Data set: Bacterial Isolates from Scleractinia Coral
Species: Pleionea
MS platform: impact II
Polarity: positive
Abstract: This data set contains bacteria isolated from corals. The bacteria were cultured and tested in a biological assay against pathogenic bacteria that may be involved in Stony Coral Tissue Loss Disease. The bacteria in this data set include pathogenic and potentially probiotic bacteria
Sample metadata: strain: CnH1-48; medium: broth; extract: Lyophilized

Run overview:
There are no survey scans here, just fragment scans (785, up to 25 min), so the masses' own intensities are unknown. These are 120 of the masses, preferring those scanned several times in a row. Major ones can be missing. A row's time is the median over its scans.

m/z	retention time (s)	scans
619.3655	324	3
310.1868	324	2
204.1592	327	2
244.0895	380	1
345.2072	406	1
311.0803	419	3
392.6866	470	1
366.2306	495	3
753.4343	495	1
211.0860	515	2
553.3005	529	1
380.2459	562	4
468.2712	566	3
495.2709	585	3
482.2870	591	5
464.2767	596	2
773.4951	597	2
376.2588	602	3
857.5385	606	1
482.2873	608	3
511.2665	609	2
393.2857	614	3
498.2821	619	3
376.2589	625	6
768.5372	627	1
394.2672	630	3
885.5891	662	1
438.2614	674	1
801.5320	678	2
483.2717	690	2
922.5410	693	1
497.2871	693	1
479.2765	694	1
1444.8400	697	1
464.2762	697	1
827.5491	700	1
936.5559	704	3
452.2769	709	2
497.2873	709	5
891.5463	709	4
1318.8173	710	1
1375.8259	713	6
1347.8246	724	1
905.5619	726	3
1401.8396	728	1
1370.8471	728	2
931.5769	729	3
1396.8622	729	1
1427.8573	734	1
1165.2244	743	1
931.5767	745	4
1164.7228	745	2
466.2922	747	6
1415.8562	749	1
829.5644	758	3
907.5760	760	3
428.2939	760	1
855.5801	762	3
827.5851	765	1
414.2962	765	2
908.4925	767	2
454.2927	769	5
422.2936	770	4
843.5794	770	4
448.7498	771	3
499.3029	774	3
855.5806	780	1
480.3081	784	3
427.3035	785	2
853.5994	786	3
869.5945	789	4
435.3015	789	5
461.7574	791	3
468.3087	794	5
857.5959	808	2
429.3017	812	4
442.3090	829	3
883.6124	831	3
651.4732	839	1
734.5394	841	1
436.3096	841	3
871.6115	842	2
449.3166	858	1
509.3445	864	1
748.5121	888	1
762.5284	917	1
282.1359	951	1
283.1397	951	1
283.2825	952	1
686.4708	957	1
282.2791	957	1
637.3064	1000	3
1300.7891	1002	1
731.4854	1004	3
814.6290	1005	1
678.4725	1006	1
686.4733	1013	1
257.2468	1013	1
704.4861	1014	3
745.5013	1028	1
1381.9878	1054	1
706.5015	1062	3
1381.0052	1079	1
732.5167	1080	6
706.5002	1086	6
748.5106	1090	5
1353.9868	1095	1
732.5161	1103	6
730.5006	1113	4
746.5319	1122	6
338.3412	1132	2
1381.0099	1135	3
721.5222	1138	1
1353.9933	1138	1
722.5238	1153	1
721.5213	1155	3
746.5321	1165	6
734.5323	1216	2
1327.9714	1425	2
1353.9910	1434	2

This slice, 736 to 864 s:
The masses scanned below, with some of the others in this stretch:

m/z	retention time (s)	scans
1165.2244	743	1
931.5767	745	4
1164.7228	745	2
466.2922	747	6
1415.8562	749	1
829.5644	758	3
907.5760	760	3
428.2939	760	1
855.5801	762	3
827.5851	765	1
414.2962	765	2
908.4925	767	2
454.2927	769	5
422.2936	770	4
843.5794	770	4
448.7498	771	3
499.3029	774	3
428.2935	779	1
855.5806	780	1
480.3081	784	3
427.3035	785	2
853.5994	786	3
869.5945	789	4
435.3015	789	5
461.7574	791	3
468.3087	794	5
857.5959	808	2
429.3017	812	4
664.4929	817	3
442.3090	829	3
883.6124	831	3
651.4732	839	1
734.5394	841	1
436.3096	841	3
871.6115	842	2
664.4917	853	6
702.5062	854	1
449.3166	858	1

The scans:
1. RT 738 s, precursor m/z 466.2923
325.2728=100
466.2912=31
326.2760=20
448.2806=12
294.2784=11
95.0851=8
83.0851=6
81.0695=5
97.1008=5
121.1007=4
Fragments are those of a lysophosphatidylethanolamine. Mass fits LPE 17:1, C22H44NO7P, as [M+H]+.
Fragment ions:
81.0695 C6H9+
83.0851 C6H11+
95.0851 C7H11+
97.1008 C7H13+
121.1007 C9H13+
294.2784 C19H36NO+
325.2728 C20H37O3+
448.2806 C22H43NO6P+ loss of H2O
466.2912 C22H45NO7P+ (precursor)

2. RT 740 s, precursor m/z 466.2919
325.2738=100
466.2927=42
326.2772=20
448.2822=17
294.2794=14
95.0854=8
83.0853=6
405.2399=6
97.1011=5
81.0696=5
LPE 17:1, C22H44NO7P, [M+H]+; lysophosphatidylethanolamine by its class-specific fragments.
Fragment ions:
81.0696 C6H9+
83.0853 C6H11+
95.0854 C7H11+
97.1011 C7H13+
294.2794 C19H36NO+
325.2738 C20H37O3+
405.2399 C20H38O6P+ loss of C2H7NO
448.2822 C22H43NO6P+ loss of H2O
466.2927 C22H45NO7P+ (precursor)

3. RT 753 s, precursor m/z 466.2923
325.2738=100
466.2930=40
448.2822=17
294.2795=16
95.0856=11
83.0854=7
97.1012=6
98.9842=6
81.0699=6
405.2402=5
Level 3: LPE 17:1 | C22H44NO7P | [M+H]+.
Fragment ions:
81.0699 C6H9+
83.0854 C6H11+
95.0856 C7H11+
97.1012 C7H13+
98.9842 H4O4P+
325.2738 C20H37O3+
405.2402 C20H38O6P+ loss of C2H7NO
448.2822 C22H43NO6P+ loss of H2O
466.2930 C22H45NO7P+ (precursor)

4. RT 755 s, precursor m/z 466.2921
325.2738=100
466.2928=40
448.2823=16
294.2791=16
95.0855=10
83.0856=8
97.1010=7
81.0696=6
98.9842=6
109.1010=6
Lipid: LPE 17:1 (C22H44NO7P, [M+H]+).
Fragment ions:
81.0696 C6H9+
83.0856 C6H11+
95.0855 C7H11+
97.1010 C7H13+
98.9842 H4O4P+
109.1010 C8H13+
294.2791 C19H36NO+
325.2738 C20H37O3+
448.2823 C22H43NO6P+ loss of H2O
466.2928 C22H45NO7P+ (precursor)

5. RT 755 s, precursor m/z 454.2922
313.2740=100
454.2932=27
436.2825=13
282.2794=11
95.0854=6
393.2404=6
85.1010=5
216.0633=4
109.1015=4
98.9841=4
lysophosphatidylethanolamine; LPE 16:0; C21H44NO7P; [M+H]+. Branching and the place of the chain on the backbone are not determined.
Fragment ions:
85.1010 C6H13+
95.0854 C7H11+
216.0633 C5H15NO6P+
282.2794 C18H36NO+
313.2740 C19H37O3+
393.2404 C19H38O6P+ loss of C2H7NO
436.2825 C21H43NO6P+ loss of H2O
454.2932 C21H45NO7P+ (precursor)

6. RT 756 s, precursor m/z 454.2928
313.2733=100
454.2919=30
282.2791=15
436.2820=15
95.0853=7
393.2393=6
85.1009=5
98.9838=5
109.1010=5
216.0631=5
Fragments are those of a lysophosphatidylethanolamine. Mass fits LPE 16:0, C21H44NO7P, as [M+H]+.
Fragment ions:
85.1009 C6H13+
95.0853 C7H11+
98.9838 H4O4P+
109.1010 C8H13+
216.0631 C5H15NO6P+
282.2791 C18H36NO+
313.2733 C19H37O3+
393.2393 C19H38O6P+ loss of C2H7NO
436.2820 C21H43NO6P+ loss of H2O
454.2919 C21H45NO7P+ (precursor)

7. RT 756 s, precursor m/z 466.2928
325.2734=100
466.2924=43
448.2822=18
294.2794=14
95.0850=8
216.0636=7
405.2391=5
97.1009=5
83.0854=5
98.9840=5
Level 3: LPE 17:1 | C22H44NO7P | [M+H]+.
Fragment ions:
83.0854 C6H11+
95.0850 C7H11+
97.1009 C7H13+
98.9840 H4O4P+
294.2794 C19H36NO+
325.2734 C20H37O3+
405.2391 C20H38O6P+ loss of C2H7NO
448.2822 C22H43NO6P+ loss of H2O
466.2924 C22H45NO7P+ (precursor)

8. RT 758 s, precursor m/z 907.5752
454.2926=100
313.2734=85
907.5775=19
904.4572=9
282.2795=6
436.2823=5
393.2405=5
The ion is C42H89N2O14P2+. Confidence 0.99.
Fragment ions:
313.2734 C19H37O3+
907.5775 C42H89N2O14P2+ (precursor)

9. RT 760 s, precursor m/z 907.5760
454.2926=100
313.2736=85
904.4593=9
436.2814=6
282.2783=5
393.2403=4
The ion is C42H89N2O14P2+. Confidence 0.99.
Fragment ions:
282.2783 C18H36NO+
313.2736 C19H37O3+
436.2814 C21H43NO6P+

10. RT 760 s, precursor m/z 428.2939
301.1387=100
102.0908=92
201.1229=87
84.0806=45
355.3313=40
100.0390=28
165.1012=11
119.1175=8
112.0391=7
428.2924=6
By mass alone: 119.1175 C5H15N2O+, 112.0391 C5H6NO2+, 102.0908 C5H12NO+, 100.0390 C4H6NO2+, 84.0806 C5H10N+. Often a marker: 84.0806 (lysine or pipecolate immonium); isomers are possible.

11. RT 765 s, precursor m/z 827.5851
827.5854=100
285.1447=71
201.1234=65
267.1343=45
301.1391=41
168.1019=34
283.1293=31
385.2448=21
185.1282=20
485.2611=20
By mass alone: 168.1019 C9H14NO2+.

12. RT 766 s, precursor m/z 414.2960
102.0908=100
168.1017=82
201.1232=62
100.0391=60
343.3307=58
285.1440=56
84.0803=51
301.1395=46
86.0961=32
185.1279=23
Candidate ion formulas, none certain: C21H40N3O5+, score 0.65. The first would be C21H39N3O5 as [M+H]+. If C21H40N3O5+: fragment formulas: 285.1440 C13H21N2O5+, 201.1232 C9H17N2O3+, 185.1279 C9H17N2O2+, 168.1017 C9H14NO2+, 102.0908 C5H12NO+, 100.0391 C4H6NO2+, 86.0961 C5H12N+, 84.0803 C5H10N+.

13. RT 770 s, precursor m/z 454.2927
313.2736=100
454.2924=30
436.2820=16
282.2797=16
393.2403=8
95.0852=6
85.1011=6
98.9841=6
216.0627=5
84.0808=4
Lipid: LPE 16:0 (C21H44NO7P, [M+H]+).
Fragment ions:
84.0808 C5H10N+
85.1011 C6H13+
95.0852 C7H11+
98.9841 H4O4P+
216.0627 C5H15NO6P+
313.2736 C19H37O3+
393.2403 C19H38O6P+ loss of C2H7NO
436.2820 C21H43NO6P+ loss of H2O
454.2924 C21H45NO7P+ (precursor)

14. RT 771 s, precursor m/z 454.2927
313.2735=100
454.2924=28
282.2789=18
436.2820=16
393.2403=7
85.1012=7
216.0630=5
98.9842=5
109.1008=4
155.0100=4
Fragments are those of a lysophosphatidylethanolamine. Mass fits LPE 16:0, C21H44NO7P, as [M+H]+.
Fragment ions:
85.1012 C6H13+
98.9842 H4O4P+
109.1008 C8H13+
155.0100 C3H8O5P+
216.0630 C5H15NO6P+
282.2789 C18H36NO+
313.2735 C19H37O3+
393.2403 C19H38O6P+ loss of C2H7NO
436.2820 C21H43NO6P+ loss of H2O
454.2924 C21H45NO7P+ (precursor)

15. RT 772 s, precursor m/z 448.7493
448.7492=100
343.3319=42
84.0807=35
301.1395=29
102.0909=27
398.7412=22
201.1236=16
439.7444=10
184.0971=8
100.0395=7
By mass alone: 102.0909 C5H12NO+, 100.0395 C4H6NO2+, 84.0807 C5H10N+. Often a marker: 84.0807 (lysine or pipecolate immonium); isomers are possible.

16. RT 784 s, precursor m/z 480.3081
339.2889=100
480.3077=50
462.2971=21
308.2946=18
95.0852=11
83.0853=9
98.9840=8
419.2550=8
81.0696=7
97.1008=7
[M+H]+ of LPE 18:1, C23H46NO7P (rule-based lipid annotation).
Fragment ions:
81.0696 C6H9+
83.0853 C6H11+
95.0852 C7H11+
97.1008 C7H13+
98.9840 H4O4P+
308.2946 C20H38NO+
339.2889 C21H39O3+
419.2550 C21H40O6P+ loss of C2H7NO
462.2971 C23H45NO6P+ loss of H2O
480.3077 C23H47NO7P+ (precursor)

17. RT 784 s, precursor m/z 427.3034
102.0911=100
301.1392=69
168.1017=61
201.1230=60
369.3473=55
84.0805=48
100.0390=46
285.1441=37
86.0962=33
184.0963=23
By mass alone: 168.1017 C9H14NO2+, 102.0911 C5H12NO+, 100.0390 C4H6NO2+, 86.0962 C5H12N+, 84.0805 C5H10N+. Often a marker: 86.0962 (leucine or isoleucine immonium), 84.0805 (lysine or pipecolate immonium); isomers are possible.

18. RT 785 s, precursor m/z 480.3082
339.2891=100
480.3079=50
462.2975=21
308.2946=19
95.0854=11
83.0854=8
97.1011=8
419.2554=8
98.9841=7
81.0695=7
Fragments are those of a lysophosphatidylethanolamine. Mass fits LPE 18:1, C23H46NO7P, as [M+H]+.
Fragment ions:
81.0695 C6H9+
83.0854 C6H11+
95.0854 C7H11+
97.1011 C7H13+
98.9841 H4O4P+
308.2946 C20H38NO+
339.2891 C21H39O3+
419.2554 C21H40O6P+ loss of C2H7NO
462.2975 C23H45NO6P+ loss of H2O
480.3079 C23H47NO7P+ (precursor)

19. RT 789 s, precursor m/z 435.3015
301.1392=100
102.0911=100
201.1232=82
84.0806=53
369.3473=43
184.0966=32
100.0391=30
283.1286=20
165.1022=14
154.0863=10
By mass alone: 165.1022 C9H13N2O+, 154.0863 C8H12NO2+, 102.0911 C5H12NO+, 100.0391 C4H6NO2+, 84.0806 C5H10N+. Often a marker: 84.0806 (lysine or pipecolate immonium); isomers are possible.

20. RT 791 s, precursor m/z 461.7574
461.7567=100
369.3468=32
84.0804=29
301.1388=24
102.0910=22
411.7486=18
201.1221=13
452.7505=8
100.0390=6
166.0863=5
By mass alone: 166.0863 C9H12NO2+, 102.0910 C5H12NO+, 100.0390 C4H6NO2+, 84.0804 C5H10N+. Often a marker: 84.0804 (lysine or pipecolate immonium); isomers are possible.

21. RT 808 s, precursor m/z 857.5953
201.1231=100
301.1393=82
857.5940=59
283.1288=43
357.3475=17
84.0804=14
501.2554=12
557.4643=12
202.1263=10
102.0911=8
C43H81N6O11+; most likely C43H80N6O11 as [M+H]+. No structure assigned. Confidence 0.75.
Candidates for C43H80N6O11 [M+H]+, with the chance of each:
CCCCCCCCCCCCCCCC(=O)NCCCCCN(O)C(=O)CCC(=O)NCCCCCN(O)C(=O)CCC(=O)NCCCCCN(O)C(=O)CCC(=O)O (in silico): 17%
none of these: 83%
Fragment ions:
84.0804 C5H10N+
102.0911 C5H12NO+
201.1231 C9H17N2O3+
357.3475 C21H45N2O2+
857.5940 C43H81N6O11+ (precursor)

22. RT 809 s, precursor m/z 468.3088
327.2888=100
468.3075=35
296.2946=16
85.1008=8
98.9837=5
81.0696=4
Level 3: LPE 17:0 | C22H46NO7P | [M+H]+.
Fragment ions:
81.0696 C6H9+
85.1008 C6H13+
98.9837 H4O4P+
296.2946 C19H38NO+
327.2888 C20H39O3+
468.3075 C22H47NO7P+ (precursor)

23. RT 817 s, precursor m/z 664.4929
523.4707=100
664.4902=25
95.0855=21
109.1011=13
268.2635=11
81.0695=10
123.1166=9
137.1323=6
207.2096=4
[M+H]+ of PE 30:0, C35H70NO8P (rule-based lipid annotation).
Fragment ions:
81.0695 C6H9+
95.0855 C7H11+
109.1011 C8H13+
123.1166 C9H15+
137.1323 C10H17+
207.2096 C15H27+
268.2635 C17H34NO+
523.4707 C33H63O4+
664.4902 C35H71NO8P+ (precursor)

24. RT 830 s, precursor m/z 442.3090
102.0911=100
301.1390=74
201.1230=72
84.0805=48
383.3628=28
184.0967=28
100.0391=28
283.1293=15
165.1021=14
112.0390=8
By mass alone: 165.1021 C9H13N2O+, 112.0390 C5H6NO2+, 102.0911 C5H12NO+, 100.0391 C4H6NO2+, 84.0805 C5H10N+. Often a marker: 84.0805 (lysine or pipecolate immonium); isomers are possible.

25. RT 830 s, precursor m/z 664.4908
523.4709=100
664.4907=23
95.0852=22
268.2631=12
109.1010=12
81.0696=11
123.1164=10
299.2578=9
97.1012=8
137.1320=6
PE 30:0, C35H70NO8P, [M+H]+; phosphatidylethanolamine by its class-specific fragments.
Fragment ions:
81.0696 C6H9+
95.0852 C7H11+
97.1012 C7H13+
109.1010 C8H13+
123.1164 C9H15+
137.1320 C10H17+
268.2631 C17H34NO+
299.2578 C18H35O3+
523.4709 C33H63O4+
664.4907 C35H71NO8P+ (precursor)

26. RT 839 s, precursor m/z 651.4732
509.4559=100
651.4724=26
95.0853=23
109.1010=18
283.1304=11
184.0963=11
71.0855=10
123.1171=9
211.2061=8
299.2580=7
Candidate ion formulas, none certain: C40H63N2O5+, score 0.29. By mass alone: 123.1171 C9H15+, 109.1010 C8H13+, 95.0853 C7H11+, 71.0855 C5H11+.

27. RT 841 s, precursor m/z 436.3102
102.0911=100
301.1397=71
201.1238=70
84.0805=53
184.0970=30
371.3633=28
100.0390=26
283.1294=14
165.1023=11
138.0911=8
By mass alone: 165.1023 C9H13N2O+, 138.0911 C8H12NO+, 102.0911 C5H12NO+, 100.0390 C4H6NO2+, 84.0805 C5H10N+. Often a marker: 84.0805 (lysine or pipecolate immonium); isomers are possible.

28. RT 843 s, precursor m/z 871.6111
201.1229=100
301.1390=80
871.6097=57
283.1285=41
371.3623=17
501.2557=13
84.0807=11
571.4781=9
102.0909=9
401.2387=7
Ion formula probably C44H83N6O11+. Confidence 0.68.
Candidates for C44H82N6O11 [M+H]+, with the chance of each:
CCCCCCCCCCCCCCCCC(=O)NCCCCCN(O)C(=O)CCC(=O)NCCCCCN(O)C(=O)CCC(=O)NCCCCCN(O)C(=O)CCC(=O)O (in silico): 15%
none of these: 85%
Fragment ions:
84.0807 C5H10N+
102.0909 C5H12NO+
201.1229 C9H17N2O3+
371.3623 C22H47N2O2+
401.2387 C18H33N4O6+
571.4781 C31H63N4O5+
871.6097 C44H83N6O11+ (precursor)

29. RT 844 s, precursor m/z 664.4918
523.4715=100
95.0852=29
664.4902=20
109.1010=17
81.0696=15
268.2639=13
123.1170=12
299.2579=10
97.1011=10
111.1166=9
phosphatidylethanolamine; PE 30:0; C35H70NO8P; [M+H]+.
Fragment ions:
81.0696 C6H9+
95.0852 C7H11+
97.1011 C7H13+
109.1010 C8H13+
111.1166 C8H15+
123.1170 C9H15+
299.2579 C18H35O3+
523.4715 C33H63O4+
664.4902 C35H71NO8P+ (precursor)

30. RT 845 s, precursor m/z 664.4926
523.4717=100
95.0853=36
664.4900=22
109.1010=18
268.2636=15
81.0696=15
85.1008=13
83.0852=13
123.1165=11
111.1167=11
Fragments are those of a phosphatidylethanolamine. Mass fits PE 30:0, C35H70NO8P, as [M+H]+.
Fragment ions:
81.0696 C6H9+
83.0852 C6H11+
85.1008 C6H13+
95.0853 C7H11+
109.1010 C8H13+
111.1167 C8H15+
123.1165 C9H15+
268.2636 C17H34NO+
523.4717 C33H63O4+
664.4900 C35H71NO8P+ (precursor)

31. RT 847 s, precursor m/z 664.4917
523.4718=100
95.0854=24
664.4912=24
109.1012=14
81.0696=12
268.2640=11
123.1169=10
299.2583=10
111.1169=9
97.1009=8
Fragments are those of a phosphatidylethanolamine. Mass fits PE 30:0, C35H70NO8P, as [M+H]+.
Fragment ions:
81.0696 C6H9+
95.0854 C7H11+
97.1009 C7H13+
109.1012 C8H13+
111.1169 C8H15+
123.1169 C9H15+
299.2583 C18H35O3+
523.4718 C33H63O4+
664.4912 C35H71NO8P+ (precursor)

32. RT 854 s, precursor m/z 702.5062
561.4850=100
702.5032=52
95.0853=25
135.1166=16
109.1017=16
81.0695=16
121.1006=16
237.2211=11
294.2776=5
Lipid: PE 33:2 (C38H72NO8P, [M+H]+).
Fragment ions:
81.0695 C6H9+
95.0853 C7H11+
109.1017 C8H13+
121.1006 C9H13+
135.1166 C10H15+
237.2211 C16H29O+
294.2776 C19H36NO+
561.4850 C36H65O4+
702.5032 C38H73NO8P+ (precursor)

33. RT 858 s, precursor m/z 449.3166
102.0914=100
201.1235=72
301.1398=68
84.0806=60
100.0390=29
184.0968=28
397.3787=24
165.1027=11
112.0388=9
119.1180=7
By mass alone: 119.1180 C5H15N2O+, 112.0388 C5H6NO2+, 102.0914 C5H12NO+, 100.0390 C4H6NO2+, 84.0806 C5H10N+. Often a marker: 84.0806 (lysine or pipecolate immonium); isomers are possible.

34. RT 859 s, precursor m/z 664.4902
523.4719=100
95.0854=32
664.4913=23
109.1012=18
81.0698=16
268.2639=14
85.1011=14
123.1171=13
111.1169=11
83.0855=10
Level 3: PE 30:0 | C35H70NO8P | [M+H]+.
Fragment ions:
81.0698 C6H9+
83.0855 C6H11+
85.1011 C6H13+
95.0854 C7H11+
109.1012 C8H13+
111.1169 C8H15+
123.1171 C9H15+
523.4719 C33H63O4+
664.4913 C35H71NO8P+ (precursor)

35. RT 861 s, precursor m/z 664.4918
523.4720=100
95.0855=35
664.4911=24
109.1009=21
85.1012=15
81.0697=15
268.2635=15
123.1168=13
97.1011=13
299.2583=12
Lipid: PE 30:0 (C35H70NO8P, [M+H]+).
Fragment ions:
81.0697 C6H9+
85.1012 C6H13+
95.0855 C7H11+
97.1011 C7H13+
109.1009 C8H13+
123.1168 C9H15+
268.2635 C17H34NO+
299.2583 C18H35O3+
523.4720 C33H63O4+
664.4911 C35H71NO8P+ (precursor)

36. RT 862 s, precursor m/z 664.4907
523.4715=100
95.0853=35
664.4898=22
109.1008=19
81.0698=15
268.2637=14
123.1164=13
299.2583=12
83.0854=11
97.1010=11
Lipid: PE 30:0 (C35H70NO8P, [M+H]+).
Fragment ions:
81.0698 C6H9+
83.0854 C6H11+
95.0853 C7H11+
97.1010 C7H13+
109.1008 C8H13+
123.1164 C9H15+
268.2637 C17H34NO+
299.2583 C18H35O3+
523.4715 C33H63O4+
664.4898 C35H71NO8P+ (precursor)

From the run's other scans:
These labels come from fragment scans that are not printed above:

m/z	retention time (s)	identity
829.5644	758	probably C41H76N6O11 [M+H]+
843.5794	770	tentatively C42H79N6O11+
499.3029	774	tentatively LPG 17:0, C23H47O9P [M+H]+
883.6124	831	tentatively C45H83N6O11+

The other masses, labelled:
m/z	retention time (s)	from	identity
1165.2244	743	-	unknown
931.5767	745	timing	probably [2M+H]+ of the molecule that gives 466.2922 (LPE 17:1)
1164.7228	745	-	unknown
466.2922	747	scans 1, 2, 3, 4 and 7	LPE 17:1, C22H44NO7P [M+H]+
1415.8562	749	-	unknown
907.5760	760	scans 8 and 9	C42H89N2O14P2+
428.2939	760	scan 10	unknown
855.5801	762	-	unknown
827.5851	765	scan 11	unknown
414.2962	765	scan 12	unknown
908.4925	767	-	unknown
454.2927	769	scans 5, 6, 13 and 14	LPE 16:0, C21H44NO7P [M+H]+
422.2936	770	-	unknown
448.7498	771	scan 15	unknown
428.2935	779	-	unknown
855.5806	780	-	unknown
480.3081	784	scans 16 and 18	LPE 18:1, C23H46NO7P [M+H]+
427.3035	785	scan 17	unknown
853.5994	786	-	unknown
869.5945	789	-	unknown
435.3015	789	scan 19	unknown
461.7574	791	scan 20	unknown
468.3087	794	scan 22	LPE 17:0, C22H46NO7P [M+H]+
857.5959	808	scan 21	probably C43H80N6O11 [M+H]+
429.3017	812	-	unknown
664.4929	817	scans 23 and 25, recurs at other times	PE 30:0, C35H70NO8P [M+H]+ (perhaps background, or a peak's tail)
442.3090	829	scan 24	unknown
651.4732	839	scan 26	unknown
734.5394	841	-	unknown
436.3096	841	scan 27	unknown
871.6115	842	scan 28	tentatively C44H83N6O11+
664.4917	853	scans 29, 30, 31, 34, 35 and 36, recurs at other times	PE 30:0, C35H70NO8P [M+H]+ (perhaps background, or a peak's tail)
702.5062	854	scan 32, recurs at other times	PE 33:2, C38H72NO8P [M+H]+ (perhaps background, or a peak's tail)
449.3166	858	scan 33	unknown

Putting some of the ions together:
- At 747 s, 2 masses probably come from one molecule, LPE 17:1 (C22H44NO7P): 466.2922 [M+H]+ and 931.5767 [2M+H]+.